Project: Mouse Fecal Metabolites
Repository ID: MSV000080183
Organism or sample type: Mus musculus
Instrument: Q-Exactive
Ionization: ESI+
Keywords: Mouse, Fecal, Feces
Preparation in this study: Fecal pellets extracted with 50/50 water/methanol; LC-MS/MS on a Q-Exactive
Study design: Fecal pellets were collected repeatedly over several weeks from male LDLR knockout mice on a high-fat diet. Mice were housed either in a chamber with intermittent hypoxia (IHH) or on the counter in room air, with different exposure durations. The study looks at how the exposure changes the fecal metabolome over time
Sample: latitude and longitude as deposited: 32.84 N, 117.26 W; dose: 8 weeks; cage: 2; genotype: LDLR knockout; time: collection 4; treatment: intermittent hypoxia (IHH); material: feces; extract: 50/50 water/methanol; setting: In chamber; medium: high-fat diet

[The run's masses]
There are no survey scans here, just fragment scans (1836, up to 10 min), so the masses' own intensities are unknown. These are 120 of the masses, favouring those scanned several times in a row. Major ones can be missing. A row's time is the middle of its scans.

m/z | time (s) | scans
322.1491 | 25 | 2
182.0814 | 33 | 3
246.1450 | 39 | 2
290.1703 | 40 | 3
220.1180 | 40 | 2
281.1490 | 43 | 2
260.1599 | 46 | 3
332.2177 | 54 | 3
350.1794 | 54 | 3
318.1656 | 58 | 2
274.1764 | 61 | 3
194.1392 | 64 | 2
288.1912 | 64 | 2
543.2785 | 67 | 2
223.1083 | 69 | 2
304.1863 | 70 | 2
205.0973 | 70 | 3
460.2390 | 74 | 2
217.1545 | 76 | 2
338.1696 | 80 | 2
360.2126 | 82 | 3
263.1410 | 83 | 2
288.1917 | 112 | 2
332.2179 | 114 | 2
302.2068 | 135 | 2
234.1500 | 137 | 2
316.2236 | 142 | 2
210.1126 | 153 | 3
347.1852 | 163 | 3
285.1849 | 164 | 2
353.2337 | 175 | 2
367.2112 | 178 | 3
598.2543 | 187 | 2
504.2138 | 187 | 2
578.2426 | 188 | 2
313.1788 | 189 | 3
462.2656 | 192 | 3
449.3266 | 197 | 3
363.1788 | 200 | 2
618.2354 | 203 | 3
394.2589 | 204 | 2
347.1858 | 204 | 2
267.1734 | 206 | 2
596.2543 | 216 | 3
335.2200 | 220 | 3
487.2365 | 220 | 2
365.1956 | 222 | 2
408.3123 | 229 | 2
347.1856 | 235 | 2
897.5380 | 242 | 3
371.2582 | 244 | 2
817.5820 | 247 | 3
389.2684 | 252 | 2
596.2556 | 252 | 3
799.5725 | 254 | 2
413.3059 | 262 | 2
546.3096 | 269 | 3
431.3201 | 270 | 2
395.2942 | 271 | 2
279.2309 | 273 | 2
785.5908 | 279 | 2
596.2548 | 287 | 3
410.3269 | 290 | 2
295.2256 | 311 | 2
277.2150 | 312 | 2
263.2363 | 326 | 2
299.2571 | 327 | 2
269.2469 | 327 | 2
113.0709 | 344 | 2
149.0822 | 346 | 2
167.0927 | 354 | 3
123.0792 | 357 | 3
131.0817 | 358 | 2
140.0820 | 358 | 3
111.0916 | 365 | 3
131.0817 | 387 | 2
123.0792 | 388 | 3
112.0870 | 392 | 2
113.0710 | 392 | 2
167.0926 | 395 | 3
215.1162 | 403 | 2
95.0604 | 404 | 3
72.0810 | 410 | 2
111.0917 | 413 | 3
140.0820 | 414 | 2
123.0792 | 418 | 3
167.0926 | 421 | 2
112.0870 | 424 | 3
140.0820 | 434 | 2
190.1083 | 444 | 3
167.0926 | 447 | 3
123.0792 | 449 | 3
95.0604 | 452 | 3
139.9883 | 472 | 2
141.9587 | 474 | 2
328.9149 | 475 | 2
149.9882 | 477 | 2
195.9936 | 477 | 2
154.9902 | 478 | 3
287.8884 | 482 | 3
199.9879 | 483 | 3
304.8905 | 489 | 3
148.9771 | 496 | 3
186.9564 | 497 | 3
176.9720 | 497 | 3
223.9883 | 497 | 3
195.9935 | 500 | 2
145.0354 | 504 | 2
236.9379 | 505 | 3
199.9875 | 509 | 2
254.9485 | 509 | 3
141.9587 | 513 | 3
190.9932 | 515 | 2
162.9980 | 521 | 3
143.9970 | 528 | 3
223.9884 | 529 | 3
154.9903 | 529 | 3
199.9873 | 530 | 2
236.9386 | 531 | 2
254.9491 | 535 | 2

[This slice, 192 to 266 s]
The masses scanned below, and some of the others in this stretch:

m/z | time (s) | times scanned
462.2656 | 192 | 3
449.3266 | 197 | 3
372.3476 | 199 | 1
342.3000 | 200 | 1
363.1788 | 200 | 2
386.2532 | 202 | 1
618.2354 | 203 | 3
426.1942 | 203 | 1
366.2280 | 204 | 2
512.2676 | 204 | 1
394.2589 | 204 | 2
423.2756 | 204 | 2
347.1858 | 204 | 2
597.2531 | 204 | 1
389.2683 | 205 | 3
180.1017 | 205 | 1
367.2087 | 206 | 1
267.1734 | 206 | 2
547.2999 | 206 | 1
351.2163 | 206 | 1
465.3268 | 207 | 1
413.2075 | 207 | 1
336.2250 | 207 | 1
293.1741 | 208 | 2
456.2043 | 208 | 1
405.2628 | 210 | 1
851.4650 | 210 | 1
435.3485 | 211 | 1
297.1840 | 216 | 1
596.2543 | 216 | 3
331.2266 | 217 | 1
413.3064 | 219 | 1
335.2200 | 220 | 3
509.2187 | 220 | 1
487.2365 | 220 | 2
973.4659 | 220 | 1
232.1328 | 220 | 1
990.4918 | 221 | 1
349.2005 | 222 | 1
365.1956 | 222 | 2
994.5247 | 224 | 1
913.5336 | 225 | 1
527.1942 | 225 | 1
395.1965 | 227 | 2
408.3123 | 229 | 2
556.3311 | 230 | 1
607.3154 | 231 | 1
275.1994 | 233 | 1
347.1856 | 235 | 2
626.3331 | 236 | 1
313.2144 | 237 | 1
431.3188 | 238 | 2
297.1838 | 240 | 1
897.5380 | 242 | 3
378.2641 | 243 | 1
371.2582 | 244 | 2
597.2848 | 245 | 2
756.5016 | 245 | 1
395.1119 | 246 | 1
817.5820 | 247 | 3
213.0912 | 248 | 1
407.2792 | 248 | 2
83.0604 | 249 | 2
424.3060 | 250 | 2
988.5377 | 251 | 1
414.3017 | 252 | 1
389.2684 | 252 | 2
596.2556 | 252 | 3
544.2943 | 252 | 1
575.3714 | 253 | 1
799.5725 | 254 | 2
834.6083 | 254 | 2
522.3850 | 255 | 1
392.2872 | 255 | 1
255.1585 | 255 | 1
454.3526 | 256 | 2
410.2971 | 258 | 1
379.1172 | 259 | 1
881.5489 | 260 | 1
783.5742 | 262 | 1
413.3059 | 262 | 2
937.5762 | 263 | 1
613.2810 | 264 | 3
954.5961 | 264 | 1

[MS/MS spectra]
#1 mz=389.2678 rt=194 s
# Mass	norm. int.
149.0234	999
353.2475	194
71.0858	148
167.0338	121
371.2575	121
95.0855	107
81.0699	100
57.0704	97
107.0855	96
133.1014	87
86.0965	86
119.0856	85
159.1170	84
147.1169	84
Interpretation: Mass differences fit H2O to 371.2575, 2 H2O to 353.2475. Ion C24H37O4+, likely [M+H]+ of C24H36O4; structure open.

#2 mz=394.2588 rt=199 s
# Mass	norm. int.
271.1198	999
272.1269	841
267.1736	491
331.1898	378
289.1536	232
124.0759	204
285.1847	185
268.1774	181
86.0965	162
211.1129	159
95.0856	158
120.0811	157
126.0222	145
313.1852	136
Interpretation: Fragment formulas: 331.1898 C20H27O4+, 267.1736 C19H23O+. Best ion formula, uncertain: C22H36NO5+. Much of the strong signal is not assigned to this ion.

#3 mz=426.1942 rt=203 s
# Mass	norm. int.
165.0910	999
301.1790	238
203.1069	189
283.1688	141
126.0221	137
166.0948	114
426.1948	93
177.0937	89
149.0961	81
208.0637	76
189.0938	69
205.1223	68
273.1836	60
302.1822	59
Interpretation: Ion C21H32NO6S+, likely [M+H]+ of C21H31NO6S; structure open.

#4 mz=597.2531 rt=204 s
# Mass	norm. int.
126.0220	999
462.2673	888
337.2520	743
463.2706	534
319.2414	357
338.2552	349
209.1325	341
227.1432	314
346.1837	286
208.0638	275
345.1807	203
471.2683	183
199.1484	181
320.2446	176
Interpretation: Unknown.

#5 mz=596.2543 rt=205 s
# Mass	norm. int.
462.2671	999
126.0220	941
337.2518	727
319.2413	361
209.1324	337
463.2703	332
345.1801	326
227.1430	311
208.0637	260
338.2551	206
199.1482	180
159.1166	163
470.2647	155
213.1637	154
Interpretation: Assigned ions: 462.2671 C22H40NO9+, 337.2518 C24H33O+, 319.2413 C24H31+, 126.0220 C2H8NO3S+. Tentatively 3-Sulfocholyltaurine, CC(CCC(=O)NCCS(=O)(=O)O)C1CCC2C3C(O)CC4CC(OS(=O)(=O)O)CCC4(C)C3CC(O)C12C or a related isomer (C26H45NO10S2, [M+H]+).
Structure candidates for C26H45NO10S2 [M+H]+, most likely first:
0.40 3-Sulfocholyltaurine, CC(CCC(=O)NCCS(=O)(=O)O)C1CCC2C3C(O)CC4CC(OS(=O)(=O)O)CCC4(C)C3CC(O)C12C
0.13 CC(CCC(=O)NCCS(=O)(=O)O)C1CCC2C3C(OS(=O)(=O)O)CC4CC(O)CCC4(C)C3CC(O)C12C
0.06 CC(CCC(=O)NCCS(=O)(=O)O)C1CCC2C3C(OS(=O)(=O)O)C(O)C4CC(O)CCC4(C)C3CCC12C
0.41 something else

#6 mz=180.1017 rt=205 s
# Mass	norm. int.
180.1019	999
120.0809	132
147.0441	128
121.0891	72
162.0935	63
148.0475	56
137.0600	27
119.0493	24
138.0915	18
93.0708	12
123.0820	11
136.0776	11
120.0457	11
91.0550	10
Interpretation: Mass differences fit C2H2O to 138.0915, C2H4O2 to 120.0809. Ion C10H14NO2+, likely [M+H]+ of C10H13NO2; structure open. This scan alone may not settle the call.

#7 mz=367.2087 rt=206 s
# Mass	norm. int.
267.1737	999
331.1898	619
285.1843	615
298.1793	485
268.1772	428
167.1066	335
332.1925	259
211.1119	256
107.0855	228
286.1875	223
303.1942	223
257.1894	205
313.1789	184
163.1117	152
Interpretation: Mass differences fit 2 H2O to 331.1898, 3 H2O to 313.1789, CH2O2 + H2O to 303.1942. Best ion formula, uncertain: C20H31O6+. This scan alone may not settle the call.

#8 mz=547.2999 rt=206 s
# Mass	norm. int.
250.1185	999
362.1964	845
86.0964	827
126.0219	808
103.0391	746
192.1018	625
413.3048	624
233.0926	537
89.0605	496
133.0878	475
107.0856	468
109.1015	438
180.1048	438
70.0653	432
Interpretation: Best ion formula, uncertain: C26H47N2O8S+. This scan alone may not settle the call.

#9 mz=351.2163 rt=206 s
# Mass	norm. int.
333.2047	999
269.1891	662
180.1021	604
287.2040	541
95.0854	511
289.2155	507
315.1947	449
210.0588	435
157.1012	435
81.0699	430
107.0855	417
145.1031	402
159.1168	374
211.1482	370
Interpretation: Mass differences fit H2O to 333.2047, 2 H2O to 315.1947. Low-mass fragments fit 159.1168 C12H15+, 157.1012 C12H13+, 107.0855 C8H11+, 95.0854 C7H11+, 81.0699 C6H9+.

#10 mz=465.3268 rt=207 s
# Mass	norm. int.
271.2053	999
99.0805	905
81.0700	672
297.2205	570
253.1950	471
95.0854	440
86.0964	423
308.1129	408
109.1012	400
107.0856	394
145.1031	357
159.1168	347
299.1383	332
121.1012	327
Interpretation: Low-mass fragments fit 109.1012 C8H13+, 107.0856 C8H11+, 95.0854 C7H11+, 86.0964 C5H12N+, 81.0700 C6H9+. Often a marker: 86.0964 (leucine or isoleucine immonium); isomers are possible.

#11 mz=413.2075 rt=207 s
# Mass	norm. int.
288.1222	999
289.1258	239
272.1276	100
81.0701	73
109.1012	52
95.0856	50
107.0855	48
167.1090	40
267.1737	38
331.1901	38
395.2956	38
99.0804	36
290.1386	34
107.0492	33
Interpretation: Low-mass fragments fit 109.1012 C8H13+, 95.0856 C7H11+, 81.0701 C6H9+.

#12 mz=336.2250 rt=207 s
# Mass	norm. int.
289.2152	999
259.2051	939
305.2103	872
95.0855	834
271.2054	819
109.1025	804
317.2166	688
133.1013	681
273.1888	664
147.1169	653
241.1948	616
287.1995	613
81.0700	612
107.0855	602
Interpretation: Ion C20H31O4+, likely [M+H]+ of C20H30O4; structure open. The selected precursor is its M+1 isotope peak.

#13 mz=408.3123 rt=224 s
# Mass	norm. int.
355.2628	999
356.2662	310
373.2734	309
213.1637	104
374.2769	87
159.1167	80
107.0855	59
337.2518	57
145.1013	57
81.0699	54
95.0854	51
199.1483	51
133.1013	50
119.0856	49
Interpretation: Fragments: 373.2734 C24H37O3+, 355.2628 C24H35O2+, 213.1637 C16H21+. Tentatively 7alpha-hydroxy-3-oxo-5beta-cholan-24-oate, CC(CCC(=O)O)C1CCC2C3C(O)CC4CC(=O)CCC4(C)C3CCC12C or a related isomer (C24H38O4, [M+NH4]+).

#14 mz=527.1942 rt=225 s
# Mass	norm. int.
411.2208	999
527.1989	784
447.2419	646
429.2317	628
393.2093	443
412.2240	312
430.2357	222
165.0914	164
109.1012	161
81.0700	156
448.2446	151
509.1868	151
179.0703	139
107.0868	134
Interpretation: Mass differences fit H2O to 509.1868. Low-mass fragments fit 109.1012 C8H13+, 107.0868 C8H11+, 81.0700 C6H9+.

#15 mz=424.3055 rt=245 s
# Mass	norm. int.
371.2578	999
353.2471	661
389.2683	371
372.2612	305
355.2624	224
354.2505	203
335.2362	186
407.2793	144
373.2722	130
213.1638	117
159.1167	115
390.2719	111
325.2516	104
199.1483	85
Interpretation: Mass differences fit NH3 to 407.2793, H2O + NH3 to 389.2683. Likely 3-alpha-7-beta-12-keto, CC(CCC(=O)O)C1CCC2C3C(O)CC4CC(O)CCC4(C)C3CC(=O)C12C or a close isomer (C24H38O5, [M+NH4]+). Likely class: Steroids and steroid derivatives.
Structure candidates for C24H38O5 [M+NH4]+, most likely first:
0.46 3-alpha-7-beta-12-keto, CC(CCC(=O)O)C1CCC2C3C(O)CC4CC(O)CCC4(C)C3CC(=O)C12C
0.05 CC(CCC(=O)O)C1CCC2C3C(=O)C(O)C4CC(O)CCC4(C)C3CCC12C
0.04 3alpha,12beta-Dihydroxy-11-oxo-5beta-cholan-24-oic Acid, CC(CCC(=O)O)C1CCC2C3CCC4CC(O)CCC4(C)C3C(=O)C(O)C12C
0.03 CC(CCC(=O)O)C1CCC2C3OC(=O)CC4CC(O)CCC4(C)C3CCC12C
0.03 CC(CCC(=O)O)C1CC(=O)C2C3CCC4CC(O)CCC4(C)C3CC(O)C12C
0.39 something else

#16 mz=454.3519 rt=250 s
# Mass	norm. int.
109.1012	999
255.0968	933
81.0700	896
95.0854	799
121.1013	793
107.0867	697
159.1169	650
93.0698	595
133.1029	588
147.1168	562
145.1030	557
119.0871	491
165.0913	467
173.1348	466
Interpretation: Assigned product ions: 159.1169 C12H15+, 121.1013 C9H13+, 109.1012 C8H13+, 107.0867 C8H11+, 95.0854 C7H11+, 81.0700 C6H9+. Ion C26H48NO5+, likely [M+NH4]+ of C26H44O5; structure open.

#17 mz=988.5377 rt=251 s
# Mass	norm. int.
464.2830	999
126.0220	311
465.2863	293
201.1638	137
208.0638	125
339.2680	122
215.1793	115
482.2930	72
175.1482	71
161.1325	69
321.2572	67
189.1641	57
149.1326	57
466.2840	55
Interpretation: Low-mass fragments fit 161.1325 C12H17+, 149.1326 C11H17+.

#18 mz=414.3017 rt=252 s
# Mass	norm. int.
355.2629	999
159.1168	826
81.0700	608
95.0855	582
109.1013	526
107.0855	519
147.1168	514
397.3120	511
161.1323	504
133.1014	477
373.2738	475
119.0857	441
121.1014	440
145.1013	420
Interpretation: Fragment formulas: 355.2629 C24H35O2+, 159.1168 C12H15+, 109.1013 C8H13+, 107.0855 C8H11+, 95.0855 C7H11+, 81.0700 C6H9+. Tentatively Glycoursodeoxycholic acid, CC(CCC(=O)NCC(=O)O)C1CCC2C3C(O)CC4CC(O)CCC4(C)C3CCC12C or a related isomer (C26H43NO5, [M+H-2H2O]+). Likely class: Steroids and steroid derivatives.
Structure candidates, most likely first:
0.20 Glycoursodeoxycholic acid, CC(CCC(=O)NCC(=O)O)C1CCC2C3C(O)CC4CC(O)CCC4(C)C3CCC12C as [M+H-2H2O]+
0.08 Glycohyodeoxycholic acid, CC(CCC(=O)NCC(=O)O)C1CCC2C3CC(O)C4CC(O)CCC4(C)C3CCC12C as [M+H-2H2O]+
0.07 CC(CCC(=O)O)C1CCC2C3C(O)CC4CC(OC(=O)CN)CCC4(C)C3CCC12C as [M+H-2H2O]+
0.04 CC(CCC(=O)NCC(=O)O)C1CCC2C3CC=C4CC(O)CCC4(C)C3CCC12C as [M+H-H2O]+
0.61 something else

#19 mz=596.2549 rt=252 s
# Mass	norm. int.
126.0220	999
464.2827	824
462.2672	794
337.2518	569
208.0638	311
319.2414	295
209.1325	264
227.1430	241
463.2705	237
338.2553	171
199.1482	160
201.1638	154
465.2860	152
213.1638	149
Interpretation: Tentatively 3-Sulfocholyltaurine, CC(CCC(=O)NCCS(=O)(=O)O)C1CCC2C3C(O)CC4CC(OS(=O)(=O)O)CCC4(C)C3CC(O)C12C or a related isomer (C26H45NO10S2, [M+H]+). Likely class: Steroids and steroid derivatives.
Structure candidates for C26H45NO10S2 [M+H]+, most likely first:
0.18 3-Sulfocholyltaurine, CC(CCC(=O)NCCS(=O)(=O)O)C1CCC2C3C(O)CC4CC(OS(=O)(=O)O)CCC4(C)C3CC(O)C12C
0.09 CC(CCC(=O)NCCS(=O)(=O)O)C1CCC2C3C(OS(=O)(=O)O)CC4CC(O)CCC4(C)C3CC(O)C12C
0.05 CC(CCC(=O)NCCS(=O)(=O)O)C1CCC2C3C(OS(=O)(=O)O)C(O)C4CC(O)CCC4(C)C3CCC12C
0.68 something else

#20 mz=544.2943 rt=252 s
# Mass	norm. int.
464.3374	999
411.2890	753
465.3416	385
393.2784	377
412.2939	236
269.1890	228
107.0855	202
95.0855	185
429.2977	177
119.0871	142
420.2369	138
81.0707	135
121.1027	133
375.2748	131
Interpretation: Mass differences fit SO3 to 464.3374. The ion is C27H46NO8S+. This scan alone may not settle the call.

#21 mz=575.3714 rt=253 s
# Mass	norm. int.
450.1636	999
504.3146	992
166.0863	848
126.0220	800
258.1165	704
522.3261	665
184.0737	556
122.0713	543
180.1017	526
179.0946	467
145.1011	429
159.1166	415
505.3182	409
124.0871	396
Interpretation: Low-mass fragments fit 159.1166 C12H15+, 145.1011 C11H13+.

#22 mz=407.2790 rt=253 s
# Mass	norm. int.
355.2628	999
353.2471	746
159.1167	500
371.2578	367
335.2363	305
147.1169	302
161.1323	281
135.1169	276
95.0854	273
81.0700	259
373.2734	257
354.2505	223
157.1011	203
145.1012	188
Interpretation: Appears at about the same time as scan 15, and together they fit one molecule, C24H38O5, as [M+NH4]+ there and [M+H]+ here. That would make the ion C24H39O5+.

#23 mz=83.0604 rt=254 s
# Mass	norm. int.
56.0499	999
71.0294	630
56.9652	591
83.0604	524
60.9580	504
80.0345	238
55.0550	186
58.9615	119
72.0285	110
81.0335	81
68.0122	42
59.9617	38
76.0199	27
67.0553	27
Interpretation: Mass differences fit HCN to 56.0499. The ion is C4H7N2+. This scan alone may not settle the call. Much of the strong signal is not assigned to this ion.

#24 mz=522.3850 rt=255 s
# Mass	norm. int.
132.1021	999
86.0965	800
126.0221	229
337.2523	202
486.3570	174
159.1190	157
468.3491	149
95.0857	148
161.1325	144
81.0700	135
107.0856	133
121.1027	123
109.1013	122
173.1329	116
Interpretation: Low-mass fragments fit 161.1325 C12H17+, 107.0856 C8H11+, 95.0857 C7H11+, 86.0965 C5H12N+, 81.0700 C6H9+. Often a marker: 86.0965 (leucine or isoleucine immonium); isomers are possible.

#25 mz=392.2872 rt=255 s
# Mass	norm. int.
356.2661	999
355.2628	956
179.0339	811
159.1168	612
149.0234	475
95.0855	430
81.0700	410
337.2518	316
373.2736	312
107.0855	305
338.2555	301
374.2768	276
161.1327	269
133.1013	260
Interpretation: Mass differences fit H2O to 374.2768, 2 H2O to 356.2661, 3 H2O to 338.2555. Ion C24H39O4+, likely [M+H]+ of C24H38O4; structure open. Likely class: Steroids and steroid derivatives. The selected precursor is its M+1 isotope peak.

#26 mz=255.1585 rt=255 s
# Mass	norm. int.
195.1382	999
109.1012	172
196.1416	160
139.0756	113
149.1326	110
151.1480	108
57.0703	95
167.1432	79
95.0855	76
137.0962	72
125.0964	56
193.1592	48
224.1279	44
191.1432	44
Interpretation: Mass differences fit C2H4O2 to 195.1382, C6H10O4 to 109.1012. Ion C14H23O4+, likely [M+H]+ of C14H22O4; structure open.

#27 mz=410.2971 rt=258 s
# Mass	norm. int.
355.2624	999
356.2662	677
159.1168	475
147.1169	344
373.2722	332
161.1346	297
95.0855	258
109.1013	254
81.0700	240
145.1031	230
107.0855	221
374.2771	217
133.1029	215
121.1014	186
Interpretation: Mass differences fit 2 H2O to 374.2771, 3 H2O to 356.2662. Likely Muricholic acid, CC(CCC(=O)O)C1CCC2C3C(O)C(O)C4CC(O)CCC4(C)C3CCC12C or a close isomer (C24H40O5, [M+H]+). Likely class: Steroids and steroid derivatives. The selected precursor is its M+1 isotope peak.

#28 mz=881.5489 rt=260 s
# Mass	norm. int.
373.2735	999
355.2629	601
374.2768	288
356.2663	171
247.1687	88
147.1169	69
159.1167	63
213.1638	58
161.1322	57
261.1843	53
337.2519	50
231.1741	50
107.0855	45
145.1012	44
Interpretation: Low-mass fragments fit 161.1322 C12H17+, 159.1167 C12H15+, 147.1169 C11H15+.

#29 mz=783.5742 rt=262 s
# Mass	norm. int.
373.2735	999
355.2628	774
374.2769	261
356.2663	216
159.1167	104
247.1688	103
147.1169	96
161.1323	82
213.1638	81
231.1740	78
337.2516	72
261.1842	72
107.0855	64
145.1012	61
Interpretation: Low-mass fragments fit 161.1323 C12H17+, 159.1167 C12H15+, 147.1169 C11H15+, 145.1012 C11H13+, 107.0855 C8H11+.

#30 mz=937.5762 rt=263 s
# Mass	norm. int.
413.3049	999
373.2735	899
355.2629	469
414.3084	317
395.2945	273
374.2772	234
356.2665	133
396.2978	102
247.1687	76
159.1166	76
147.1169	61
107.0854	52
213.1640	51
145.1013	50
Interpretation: Low-mass fragments fit 159.1166 C12H15+, 147.1169 C11H15+, 107.0854 C8H11+.

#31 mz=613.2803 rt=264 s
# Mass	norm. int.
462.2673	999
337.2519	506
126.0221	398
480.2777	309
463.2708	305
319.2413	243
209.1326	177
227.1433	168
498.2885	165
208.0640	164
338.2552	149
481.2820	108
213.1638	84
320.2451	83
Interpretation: Tentatively 3-Sulfocholyltaurine, CC(CCC(=O)NCCS(=O)(=O)O)C1CCC2C3C(O)CC4CC(OS(=O)(=O)O)CCC4(C)C3CC(O)C12C or a related isomer (C26H45NO10S2, [M+NH4]+). Likely class: Steroids and steroid derivatives.
Structure candidates for C26H45NO10S2 [M+NH4]+, most likely first:
0.28 3-Sulfocholyltaurine, CC(CCC(=O)NCCS(=O)(=O)O)C1CCC2C3C(O)CC4CC(OS(=O)(=O)O)CCC4(C)C3CC(O)C12C
0.14 CC(CCC(=O)NCCS(=O)(=O)O)C1CCC2C3C(OS(=O)(=O)O)CC4CC(O)CCC4(C)C3CC(O)C12C
0.03 CC(CCC(=O)NCCS(=O)(=O)O)C1CCC2C3C(O)CC4CC(O)CCC4(C)C3CC(OS(=O)(=O)O)C12C (in silico)
0.55 something else

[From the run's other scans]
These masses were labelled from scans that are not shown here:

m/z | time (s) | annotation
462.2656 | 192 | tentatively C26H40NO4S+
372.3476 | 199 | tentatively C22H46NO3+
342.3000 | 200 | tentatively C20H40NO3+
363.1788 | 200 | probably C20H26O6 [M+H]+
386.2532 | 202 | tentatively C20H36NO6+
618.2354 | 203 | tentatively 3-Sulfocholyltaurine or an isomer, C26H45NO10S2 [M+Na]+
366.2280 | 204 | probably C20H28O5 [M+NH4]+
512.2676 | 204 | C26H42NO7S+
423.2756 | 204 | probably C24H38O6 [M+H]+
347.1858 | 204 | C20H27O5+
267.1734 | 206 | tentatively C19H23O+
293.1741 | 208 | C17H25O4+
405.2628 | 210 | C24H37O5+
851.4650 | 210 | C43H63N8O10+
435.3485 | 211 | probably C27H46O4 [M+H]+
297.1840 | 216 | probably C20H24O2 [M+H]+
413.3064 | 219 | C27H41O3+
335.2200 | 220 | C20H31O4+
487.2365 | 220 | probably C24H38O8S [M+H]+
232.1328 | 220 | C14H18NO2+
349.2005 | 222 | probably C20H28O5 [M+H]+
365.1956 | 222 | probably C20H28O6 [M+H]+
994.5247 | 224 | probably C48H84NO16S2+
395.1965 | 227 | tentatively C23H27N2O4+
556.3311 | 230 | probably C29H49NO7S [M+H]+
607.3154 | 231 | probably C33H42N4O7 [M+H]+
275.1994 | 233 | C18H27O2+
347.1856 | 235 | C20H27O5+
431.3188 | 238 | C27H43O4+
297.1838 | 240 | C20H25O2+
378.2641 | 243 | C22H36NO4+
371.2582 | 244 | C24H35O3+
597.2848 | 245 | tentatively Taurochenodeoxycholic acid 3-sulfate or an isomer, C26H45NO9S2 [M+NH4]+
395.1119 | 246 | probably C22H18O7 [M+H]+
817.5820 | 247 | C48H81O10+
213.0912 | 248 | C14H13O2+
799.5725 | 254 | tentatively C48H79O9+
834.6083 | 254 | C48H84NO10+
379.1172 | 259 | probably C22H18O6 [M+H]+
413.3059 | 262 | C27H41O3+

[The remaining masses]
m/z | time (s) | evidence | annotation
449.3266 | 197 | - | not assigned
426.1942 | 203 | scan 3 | probably C21H31NO6S [M+H]+
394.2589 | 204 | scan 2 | tentatively C22H36NO5+ (the spectrum may be mixed)
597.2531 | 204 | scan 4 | not assigned
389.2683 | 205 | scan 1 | probably C24H36O4 [M+H]+
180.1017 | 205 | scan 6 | probably C10H13NO2 [M+H]+
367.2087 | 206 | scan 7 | tentatively C20H31O6+
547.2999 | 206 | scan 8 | tentatively C26H47N2O8S+
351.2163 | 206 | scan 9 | not assigned
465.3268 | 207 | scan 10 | not assigned
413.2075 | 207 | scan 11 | not assigned
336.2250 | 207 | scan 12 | perhaps an isotope peak of C20H31O4+
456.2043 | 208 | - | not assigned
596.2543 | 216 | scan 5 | tentatively 3-Sulfocholyltaurine or an isomer, C26H45NO10S2 [M+H]+
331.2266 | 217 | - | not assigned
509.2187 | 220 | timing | probably [M+Na]+ of the molecule that gives 487.2365 (C24H38O8S)
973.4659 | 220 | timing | probably [2M+H]+ of the molecule that gives 487.2365 (C24H38O8S)
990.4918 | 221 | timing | probably [2M+NH4]+ of the molecule that gives 487.2365 (C24H38O8S)
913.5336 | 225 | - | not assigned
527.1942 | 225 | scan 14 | not assigned
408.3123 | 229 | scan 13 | tentatively 7alpha-hydroxy-3-oxo-5beta-cholan-24-oate or an isomer, C24H38O4 [M+NH4]+
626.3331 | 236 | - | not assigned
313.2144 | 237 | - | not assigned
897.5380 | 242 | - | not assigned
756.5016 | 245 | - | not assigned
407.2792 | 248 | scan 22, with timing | probably [M+H]+ of the molecule that gives 424.3060 (likely 3-alpha-7-beta-12-keto or an isomer)
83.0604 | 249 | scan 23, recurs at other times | probably C4H7N2+ (the spectrum may be mixed) (perhaps background, or a peak's tail)
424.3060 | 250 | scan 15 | likely 3-alpha-7-beta-12-keto or an isomer, C24H38O5 [M+NH4]+
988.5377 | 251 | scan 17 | not assigned
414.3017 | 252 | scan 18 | tentatively Glycoursodeoxycholic acid or an isomer, C26H43NO5 [M+H-2H2O]+
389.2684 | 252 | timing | probably [M+H-H2O]+ of the molecule that gives 424.3060 (likely 3-alpha-7-beta-12-keto or an isomer)
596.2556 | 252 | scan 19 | tentatively 3-Sulfocholyltaurine or an isomer, C26H45NO10S2 [M+H]+
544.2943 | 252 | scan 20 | probably C27H46NO8S+
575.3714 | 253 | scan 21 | not assigned
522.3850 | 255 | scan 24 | not assigned
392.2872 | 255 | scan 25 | perhaps an isotope peak of C24H39O4+
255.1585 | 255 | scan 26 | probably C14H22O4 [M+H]+
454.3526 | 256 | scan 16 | probably C26H44O5 [M+NH4]+
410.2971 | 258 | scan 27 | perhaps an isotope peak of C24H41O5+
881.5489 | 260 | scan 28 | not assigned
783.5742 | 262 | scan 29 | not assigned
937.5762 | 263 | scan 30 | not assigned
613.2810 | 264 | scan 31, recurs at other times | tentatively 3-Sulfocholyltaurine or an isomer, C26H45NO10S2 [M+NH4]+ (perhaps background, or a peak's tail)
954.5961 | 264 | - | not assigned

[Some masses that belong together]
- At 220 s, 4 masses probably come from one molecule, C24H38O8S: 487.2365 [M+H]+, 509.2187 [M+Na]+, 973.4659 [2M+H]+ and 990.4918 [2M+NH4]+.
- At 250 s, 3 masses probably come from one molecule, likely 3-alpha-7-beta-12-keto or an isomer (C24H38O5): 424.3060 [M+NH4]+, 407.2792 [M+H]+ and 389.2684 [M+H-H2O]+.